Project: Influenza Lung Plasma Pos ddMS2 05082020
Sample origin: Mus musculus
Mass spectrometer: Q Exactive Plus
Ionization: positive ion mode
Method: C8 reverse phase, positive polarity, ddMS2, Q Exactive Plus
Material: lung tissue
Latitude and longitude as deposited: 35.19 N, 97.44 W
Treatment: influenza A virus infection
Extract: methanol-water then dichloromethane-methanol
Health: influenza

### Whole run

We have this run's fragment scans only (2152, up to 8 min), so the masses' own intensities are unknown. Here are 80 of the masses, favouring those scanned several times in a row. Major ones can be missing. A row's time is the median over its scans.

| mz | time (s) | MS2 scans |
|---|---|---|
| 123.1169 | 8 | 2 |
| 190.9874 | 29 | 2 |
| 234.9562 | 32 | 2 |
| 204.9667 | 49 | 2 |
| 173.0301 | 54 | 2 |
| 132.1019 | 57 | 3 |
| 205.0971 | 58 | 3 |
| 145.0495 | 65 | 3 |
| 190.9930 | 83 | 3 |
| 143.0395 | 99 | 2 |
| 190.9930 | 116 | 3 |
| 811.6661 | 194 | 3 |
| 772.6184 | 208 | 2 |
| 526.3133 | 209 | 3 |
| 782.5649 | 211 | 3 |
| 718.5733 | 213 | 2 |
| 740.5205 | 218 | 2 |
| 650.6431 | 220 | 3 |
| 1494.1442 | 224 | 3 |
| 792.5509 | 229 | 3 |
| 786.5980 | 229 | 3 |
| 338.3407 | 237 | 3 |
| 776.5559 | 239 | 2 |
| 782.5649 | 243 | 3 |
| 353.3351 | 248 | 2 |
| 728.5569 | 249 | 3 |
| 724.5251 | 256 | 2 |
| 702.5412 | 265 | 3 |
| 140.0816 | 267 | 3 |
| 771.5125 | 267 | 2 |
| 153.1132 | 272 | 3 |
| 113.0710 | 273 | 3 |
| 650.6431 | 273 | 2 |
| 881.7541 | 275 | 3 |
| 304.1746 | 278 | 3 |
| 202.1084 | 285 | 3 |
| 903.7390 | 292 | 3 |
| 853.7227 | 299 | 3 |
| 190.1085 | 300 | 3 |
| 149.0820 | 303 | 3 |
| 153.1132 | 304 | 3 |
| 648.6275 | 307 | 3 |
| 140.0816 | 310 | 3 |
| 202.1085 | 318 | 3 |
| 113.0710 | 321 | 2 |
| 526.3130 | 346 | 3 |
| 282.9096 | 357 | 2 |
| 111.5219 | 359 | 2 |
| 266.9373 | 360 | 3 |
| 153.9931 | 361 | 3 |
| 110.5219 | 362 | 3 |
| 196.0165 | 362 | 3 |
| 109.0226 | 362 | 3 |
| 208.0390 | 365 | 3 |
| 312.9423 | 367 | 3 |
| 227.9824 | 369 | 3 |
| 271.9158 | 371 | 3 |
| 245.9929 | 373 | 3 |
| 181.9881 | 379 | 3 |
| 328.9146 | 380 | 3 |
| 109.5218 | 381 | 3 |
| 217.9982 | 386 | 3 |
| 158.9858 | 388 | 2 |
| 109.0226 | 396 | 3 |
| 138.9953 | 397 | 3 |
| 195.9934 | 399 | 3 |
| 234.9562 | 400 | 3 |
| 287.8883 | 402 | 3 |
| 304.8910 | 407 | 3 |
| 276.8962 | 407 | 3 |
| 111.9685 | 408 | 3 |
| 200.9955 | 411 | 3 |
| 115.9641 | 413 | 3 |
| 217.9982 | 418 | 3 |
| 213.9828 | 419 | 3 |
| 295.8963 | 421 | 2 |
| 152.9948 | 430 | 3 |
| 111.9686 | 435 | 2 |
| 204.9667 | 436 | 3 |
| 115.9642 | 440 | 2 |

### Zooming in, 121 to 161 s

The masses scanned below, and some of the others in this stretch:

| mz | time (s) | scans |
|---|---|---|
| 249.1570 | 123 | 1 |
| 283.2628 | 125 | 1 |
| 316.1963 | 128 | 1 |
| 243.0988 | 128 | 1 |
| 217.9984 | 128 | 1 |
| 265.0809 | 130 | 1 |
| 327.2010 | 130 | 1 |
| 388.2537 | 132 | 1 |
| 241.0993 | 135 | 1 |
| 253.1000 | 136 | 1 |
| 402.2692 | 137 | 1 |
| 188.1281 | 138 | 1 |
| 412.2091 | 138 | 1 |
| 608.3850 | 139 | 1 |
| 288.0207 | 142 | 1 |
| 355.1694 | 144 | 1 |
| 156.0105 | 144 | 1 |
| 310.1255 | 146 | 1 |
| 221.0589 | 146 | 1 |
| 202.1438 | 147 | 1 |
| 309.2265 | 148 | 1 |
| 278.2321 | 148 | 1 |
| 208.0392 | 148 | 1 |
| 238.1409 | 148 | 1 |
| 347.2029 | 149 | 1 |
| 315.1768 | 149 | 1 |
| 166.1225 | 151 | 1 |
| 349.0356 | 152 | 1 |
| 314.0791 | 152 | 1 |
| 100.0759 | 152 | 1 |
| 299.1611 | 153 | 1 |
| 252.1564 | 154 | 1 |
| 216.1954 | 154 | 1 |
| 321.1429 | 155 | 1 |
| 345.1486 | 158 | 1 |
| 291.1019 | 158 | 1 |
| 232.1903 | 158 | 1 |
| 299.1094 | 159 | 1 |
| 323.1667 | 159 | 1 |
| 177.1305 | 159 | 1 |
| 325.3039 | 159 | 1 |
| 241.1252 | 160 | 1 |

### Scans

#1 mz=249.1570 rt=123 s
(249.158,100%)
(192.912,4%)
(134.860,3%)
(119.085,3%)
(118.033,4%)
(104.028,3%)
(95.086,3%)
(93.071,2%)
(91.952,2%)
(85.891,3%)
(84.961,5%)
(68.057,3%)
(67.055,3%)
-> Ion formula C12H22N2NaO2+; adduct and structure open. Another ion of the same compound would help confirm this.

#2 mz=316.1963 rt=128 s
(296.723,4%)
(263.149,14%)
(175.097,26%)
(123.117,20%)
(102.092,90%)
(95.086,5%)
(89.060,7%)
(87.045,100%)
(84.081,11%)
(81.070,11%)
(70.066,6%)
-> Low-mass fragments fit 123.117 C9H15+, 102.092 C5H12NO+, 95.086 C7H11+, 89.060 C4H9O2+, 87.045 C4H7O2+, 84.081 C5H10N+, 81.070 C6H9+, 70.066 C4H8N+.

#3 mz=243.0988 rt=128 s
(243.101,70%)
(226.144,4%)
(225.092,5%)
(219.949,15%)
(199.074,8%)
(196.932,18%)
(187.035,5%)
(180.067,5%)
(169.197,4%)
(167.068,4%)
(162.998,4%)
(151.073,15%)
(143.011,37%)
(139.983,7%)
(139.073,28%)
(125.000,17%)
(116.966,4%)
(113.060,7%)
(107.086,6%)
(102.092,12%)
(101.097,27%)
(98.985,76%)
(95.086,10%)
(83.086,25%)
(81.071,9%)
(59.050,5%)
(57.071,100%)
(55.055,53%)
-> Tentatively 2-butoxyethyl 2-hydroxyethyl hydrogen phosphate, CCCCOCCOP(=O)(O)OCCO (C8H19O6P, [M+H]+).
Candidates for C8H19O6P [M+H]+, with the chance of each:
- 2-butoxyethyl 2-hydroxyethyl hydrogen phosphate, CCCCOCCOP(=O)(O)OCCO, p=0.68
- 2-(2-butoxyethoxy)ethyl dihydrogen phosphate, CCCCOCCOCCOP(=O)(O)O, p=0.05
- none of these, p=0.27
Peaks:
- 55.055: C4H7+
- 57.071: C4H9+
- 59.050: C3H7O+
- 81.071: C6H9+
- 83.086: C6H11+
- 95.086: C7H11+
- 98.985: H4O4P+
- 101.097: C6H13O+
- 107.086: C8H11+
- 113.060: C6H9O2+
- 125.000: C2H6O4P+
- 143.011: C2H8O5P+
- 199.074: C6H16O5P+
- 243.101: C8H20O6P+ precursor

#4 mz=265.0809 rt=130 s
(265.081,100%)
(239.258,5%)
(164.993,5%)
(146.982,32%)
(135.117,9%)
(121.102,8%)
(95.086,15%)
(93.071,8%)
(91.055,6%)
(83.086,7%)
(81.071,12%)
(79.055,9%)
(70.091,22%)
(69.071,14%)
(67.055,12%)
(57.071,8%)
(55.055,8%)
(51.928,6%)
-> Appears at about the same time as scan 3, and the two masses fit one molecule, C8H19O6P, as [M+H]+ there and [M+Na]+ here. Tentatively 2-butoxyethyl 2-hydroxyethyl hydrogen phosphate, CCCCOCCOP(=O)(O)OCCO (C8H19O6P, [M+Na]+). Another ion of the same compound would help confirm this.
Peaks:
- 55.055: C4H7+
- 57.071: C4H9+
- 67.055: C5H7+
- 69.071: C5H9+
- 79.055: C6H7+
- 81.071: C6H9+
- 83.086: C6H11+
- 91.055: C7H7+
- 93.071: C7H9+
- 95.086: C7H11+
- 146.982: C2H5NaO4P+
- 164.993: C2H7NaO5P+
- 265.081: C8H19NaO6P+ precursor

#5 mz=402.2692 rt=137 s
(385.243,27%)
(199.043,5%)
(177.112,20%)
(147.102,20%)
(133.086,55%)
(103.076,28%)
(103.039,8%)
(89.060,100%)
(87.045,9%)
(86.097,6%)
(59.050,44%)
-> Tentatively COCCOCCOCCOCCOCCOCCOCCOCCO (C17H36O9, [M+NH4]+). Likely class: Organooxygen compounds.
Candidates for C17H36O9 [M+NH4]+, with the chance of each:
- COCCOCCOCCOCCOCCOCCOCCOCCO, p=0.70
- none of these, p=0.30
Peaks:
- 59.050: C3H7O+
- 87.045: C4H7O2+
- 89.060: C4H9O2+
- 103.039: C4H7O3+
- 103.076: C5H11O2+
- 133.086: C6H13O3+
- 147.102: C7H15O3+
- 177.112: C8H17O4+

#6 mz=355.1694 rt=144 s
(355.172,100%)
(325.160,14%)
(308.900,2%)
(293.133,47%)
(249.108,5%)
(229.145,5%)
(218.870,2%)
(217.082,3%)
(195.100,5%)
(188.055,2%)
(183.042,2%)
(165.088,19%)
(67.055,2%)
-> Best ion formula, uncertain: C12H24N6NaO5+.

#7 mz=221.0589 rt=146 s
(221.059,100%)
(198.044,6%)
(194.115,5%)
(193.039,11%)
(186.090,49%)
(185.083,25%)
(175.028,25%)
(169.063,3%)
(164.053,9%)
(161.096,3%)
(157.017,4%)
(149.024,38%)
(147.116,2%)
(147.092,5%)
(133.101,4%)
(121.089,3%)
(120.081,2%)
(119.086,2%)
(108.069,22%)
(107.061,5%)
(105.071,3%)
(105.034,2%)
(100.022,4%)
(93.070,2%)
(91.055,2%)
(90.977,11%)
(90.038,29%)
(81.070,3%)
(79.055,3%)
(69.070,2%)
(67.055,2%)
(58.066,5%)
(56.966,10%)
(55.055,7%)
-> Ion formula C10H10ClN4+; adduct and structure open. This scan alone may not settle the call.

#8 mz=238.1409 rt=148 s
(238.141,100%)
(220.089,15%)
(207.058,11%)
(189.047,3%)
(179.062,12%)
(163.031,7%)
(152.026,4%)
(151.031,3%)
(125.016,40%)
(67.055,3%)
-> Ion formula C11H21NNaO3+; adduct and structure open. Another ion of the same compound would help confirm this.

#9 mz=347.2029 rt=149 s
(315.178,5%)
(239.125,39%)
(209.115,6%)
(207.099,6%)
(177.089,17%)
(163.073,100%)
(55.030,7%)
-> Tentatively COCNc1nc(N(COC)COC)nc(N(COC)COC)n1 (C13H26N6O5, [M+H]+).
Candidates for C13H26N6O5 [M+H]+, with the chance of each:
- COCNc1nc(N(COC)COC)nc(N(COC)COC)n1, p=0.69
- none of these, p=0.31
Peaks:
- 55.030: C2H3N2+
- 207.099: C7H15N2O5+
- 209.115: C7H17N2O5+
- 315.178: C12H23N6O4+

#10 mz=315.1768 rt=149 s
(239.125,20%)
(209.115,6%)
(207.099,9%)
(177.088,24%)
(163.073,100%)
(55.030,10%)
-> Best ion formula, uncertain: C12H23N6O4+. Another ion of the same compound would help confirm this.
Peaks:
- 55.030: C2H3N2+
- 177.088: C6H13N2O4+
- 209.115: C8H13N6O+
- 239.125: C9H15N6O2+

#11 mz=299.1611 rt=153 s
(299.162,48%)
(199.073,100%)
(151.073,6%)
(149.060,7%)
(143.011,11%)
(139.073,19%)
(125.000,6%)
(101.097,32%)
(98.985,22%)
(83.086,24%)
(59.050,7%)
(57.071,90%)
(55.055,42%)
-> [M+H]+, C12H27O6P, CCCCOCCOP(=O)(O)OCCOCCCC, Bis(2-butoxyethyl) hydrogen phosphate [level 2].
Peaks:
- 55.055: C4H7+
- 57.071: C4H9+
- 59.050: C3H7O+
- 83.086: C6H11+
- 98.985: H4O4P+
- 101.097: C6H13O+
- 143.011: C2H8O5P+
- 199.073: C6H16O5P+
- 299.162: C12H28O6P+ precursor

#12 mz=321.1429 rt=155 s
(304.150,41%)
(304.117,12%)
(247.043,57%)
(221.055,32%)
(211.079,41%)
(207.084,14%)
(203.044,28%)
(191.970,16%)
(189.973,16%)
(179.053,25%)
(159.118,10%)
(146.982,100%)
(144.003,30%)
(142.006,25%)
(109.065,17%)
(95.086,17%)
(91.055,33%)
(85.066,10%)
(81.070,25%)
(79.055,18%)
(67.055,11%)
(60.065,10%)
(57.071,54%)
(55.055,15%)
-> Elutes with scan 11, and the two masses fit one molecule, C12H27O6P, as [M+H]+ there and [M+Na]+ here. From this scan alone: Losses from the precursor: NH3 to 304.117. Low-mass fragments fit 109.065 C7H9O+, 95.086 C7H11+, 91.055 C7H7+, 81.070 C6H9+, 57.071 C4H9+. Possible markers: 91.055 (benzyl or tropylium).

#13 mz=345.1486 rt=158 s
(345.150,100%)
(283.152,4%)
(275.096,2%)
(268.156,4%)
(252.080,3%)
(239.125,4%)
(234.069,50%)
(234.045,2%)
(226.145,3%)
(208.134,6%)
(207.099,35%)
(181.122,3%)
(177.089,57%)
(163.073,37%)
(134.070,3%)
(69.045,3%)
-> Unassigned.

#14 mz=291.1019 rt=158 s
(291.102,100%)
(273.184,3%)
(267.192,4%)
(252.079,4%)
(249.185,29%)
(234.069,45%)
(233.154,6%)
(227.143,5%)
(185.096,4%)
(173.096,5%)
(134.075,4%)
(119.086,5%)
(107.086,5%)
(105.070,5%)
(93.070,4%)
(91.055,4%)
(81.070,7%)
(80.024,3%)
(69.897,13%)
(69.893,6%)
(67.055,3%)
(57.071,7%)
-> Low-mass fragments fit 119.086 C9H11+, 107.086 C8H11+, 105.070 C8H9+, 93.070 C7H9+, 91.055 C7H7+, 81.070 C6H9+, 67.055 C5H7+, 57.071 C4H9+.

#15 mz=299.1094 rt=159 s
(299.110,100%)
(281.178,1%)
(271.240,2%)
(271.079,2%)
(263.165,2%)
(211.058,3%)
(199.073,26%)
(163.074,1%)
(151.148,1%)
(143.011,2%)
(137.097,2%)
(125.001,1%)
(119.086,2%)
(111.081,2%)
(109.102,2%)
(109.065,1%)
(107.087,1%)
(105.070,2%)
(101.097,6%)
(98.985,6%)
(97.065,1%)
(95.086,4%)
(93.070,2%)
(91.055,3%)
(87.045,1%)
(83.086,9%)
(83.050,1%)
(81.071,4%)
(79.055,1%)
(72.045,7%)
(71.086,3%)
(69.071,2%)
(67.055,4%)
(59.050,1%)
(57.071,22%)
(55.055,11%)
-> Tentatively Triethyl citrate, CCOC(=O)CC(O)(CC(=O)OCC)C(=O)OCC or a related isomer (C12H20O7, [M+Na]+).
Candidates for C12H20O7 [M+Na]+, with the chance of each:
- Triethyl citrate, CCOC(=O)CC(O)(CC(=O)OCC)C(=O)OCC, p=0.30
- none of these, p=0.70
Peaks:
- 55.055: C4H7+
- 57.071: C4H9+
- 59.050: C3H7O+
- 67.055: C5H7+
- 69.071: C5H9+
- 71.086: C5H11+
- 79.055: C6H7+
- 81.071: C6H9+
- 83.050: C5H7O+
- 83.086: C6H11+
- 87.045: C4H7O2+
- 91.055: C7H7+
- 93.070: C7H9+
- 95.086: C7H11+
- 97.065: C6H9O+
- 101.097: C6H13O+
- 105.070: C8H9+
- 107.087: C8H11+
- 109.065: C7H9O+
- 109.102: C8H13+
- 111.081: C7H11O+
- 119.086: C9H11+
- 137.097: C9H13O+
- 163.074: C8H12NaO2+
- 211.058: C8H12NaO5+
- 271.079: C10H16NaO7+
- 299.110: C12H20NaO7+ precursor

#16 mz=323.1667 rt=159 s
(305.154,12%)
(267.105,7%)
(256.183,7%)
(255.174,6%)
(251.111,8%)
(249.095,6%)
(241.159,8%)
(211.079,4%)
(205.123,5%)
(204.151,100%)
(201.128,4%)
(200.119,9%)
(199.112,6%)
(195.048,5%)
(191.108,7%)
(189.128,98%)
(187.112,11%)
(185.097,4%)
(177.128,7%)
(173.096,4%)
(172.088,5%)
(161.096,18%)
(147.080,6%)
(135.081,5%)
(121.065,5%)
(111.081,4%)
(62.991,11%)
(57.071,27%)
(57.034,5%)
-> Formula candidates: C18H27O3S+ 0.58. Assuming C18H27O3S+: assigned product ions: 267.105 C14H19O3S+, 251.111 C14H19O2S+, 249.095 C14H17O2S+, 241.159 C17H21O+, 211.079 C11H15O2S+, 205.123 C13H17O2+, 201.128 C14H17O+, 199.112 C14H15O+, 195.048 C10H11O2S+, 191.108 C12H15O2+, 189.128 C13H17O+, 187.112 C13H15O+, 185.097 C13H13O+, 177.128 C12H17O+, 173.096 C12H13O+, 161.096 C11H13O+, 147.080 C10H11O+, 135.081 C9H11O+, 121.065 C8H9O+, 111.081 C7H11O+, 62.991 CH3OS+, 57.071 C4H9+, 57.034 C3H5O+.

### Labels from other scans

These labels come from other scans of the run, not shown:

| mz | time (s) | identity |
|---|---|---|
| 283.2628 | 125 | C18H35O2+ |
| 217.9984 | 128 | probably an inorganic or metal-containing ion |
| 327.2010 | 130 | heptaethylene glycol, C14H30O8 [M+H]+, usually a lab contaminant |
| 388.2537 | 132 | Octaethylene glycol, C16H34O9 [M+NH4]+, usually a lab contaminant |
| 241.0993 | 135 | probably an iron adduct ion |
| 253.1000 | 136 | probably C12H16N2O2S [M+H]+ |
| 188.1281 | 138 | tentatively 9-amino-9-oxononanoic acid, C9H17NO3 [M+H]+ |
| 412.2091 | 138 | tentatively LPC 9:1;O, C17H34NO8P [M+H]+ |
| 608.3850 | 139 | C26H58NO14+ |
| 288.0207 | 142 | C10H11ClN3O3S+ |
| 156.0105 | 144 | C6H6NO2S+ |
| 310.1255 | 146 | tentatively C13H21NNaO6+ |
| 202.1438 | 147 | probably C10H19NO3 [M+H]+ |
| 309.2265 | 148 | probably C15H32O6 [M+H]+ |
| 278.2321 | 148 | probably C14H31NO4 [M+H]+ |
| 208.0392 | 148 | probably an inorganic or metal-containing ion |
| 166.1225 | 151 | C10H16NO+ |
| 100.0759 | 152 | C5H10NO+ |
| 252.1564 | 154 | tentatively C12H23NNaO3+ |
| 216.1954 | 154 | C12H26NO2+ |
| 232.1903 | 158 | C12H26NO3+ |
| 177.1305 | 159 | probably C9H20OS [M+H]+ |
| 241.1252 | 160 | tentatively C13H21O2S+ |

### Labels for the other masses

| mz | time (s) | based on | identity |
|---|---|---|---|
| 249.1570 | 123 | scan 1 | probably C12H22N2NaO2+ |
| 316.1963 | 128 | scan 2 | not assigned |
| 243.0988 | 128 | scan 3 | tentatively 2-butoxyethyl 2-hydroxyethyl hydrogen phosphate, C8H19O6P [M+H]+, usually a lab contaminant |
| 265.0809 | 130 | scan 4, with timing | probably [M+Na]+ of the molecule that gives 243.0988 (C8H19O6P), usually a lab contaminant |
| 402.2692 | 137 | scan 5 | tentatively COCCOCCOCCOCCOCCOCCOCCOCCO, C17H36O9 [M+NH4]+, usually a lab contaminant |
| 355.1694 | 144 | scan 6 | tentatively C12H24N6NaO5+ |
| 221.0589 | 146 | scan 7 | probably C10H10ClN4+ |
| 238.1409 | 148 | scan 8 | probably C11H21NNaO3+ |
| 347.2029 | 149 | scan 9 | tentatively COCNc1nc(N(COC)COC)nc(N(COC)COC)n1, C13H26N6O5 [M+H]+, usually a lab contaminant |
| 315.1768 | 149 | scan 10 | tentatively C12H23N6O4+ |
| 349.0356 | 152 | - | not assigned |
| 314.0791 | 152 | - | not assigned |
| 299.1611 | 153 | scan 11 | putatively Bis(2-butoxyethyl) hydrogen phosphate, C12H27O6P [M+H]+, usually a lab contaminant |
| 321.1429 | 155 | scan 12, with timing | probably [M+Na]+ of the molecule that gives 299.1611 (putatively Bis(2-butoxyethyl) hydrogen phosphate), usually a lab contaminant |
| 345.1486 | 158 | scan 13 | not assigned |
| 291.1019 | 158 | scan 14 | not assigned |
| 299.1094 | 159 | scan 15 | tentatively Triethyl citrate or an isomer, C12H20O7 [M+Na]+, usually a lab contaminant |
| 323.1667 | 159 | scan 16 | not assigned |
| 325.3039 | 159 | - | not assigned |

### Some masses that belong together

- At 128 s, 2 masses probably come from one molecule, tentatively 2-butoxyethyl 2-hydroxyethyl hydrogen phosphate (C8H19O6P), usually a lab contaminant: 243.0988 [M+H]+ and 265.0809 [M+Na]+.
- At 153 s, 2 masses probably come from one molecule, putatively Bis(2-butoxyethyl) hydrogen phosphate (C12H27O6P), usually a lab contaminant: 299.1611 [M+H]+ and 321.1429 [M+Na]+.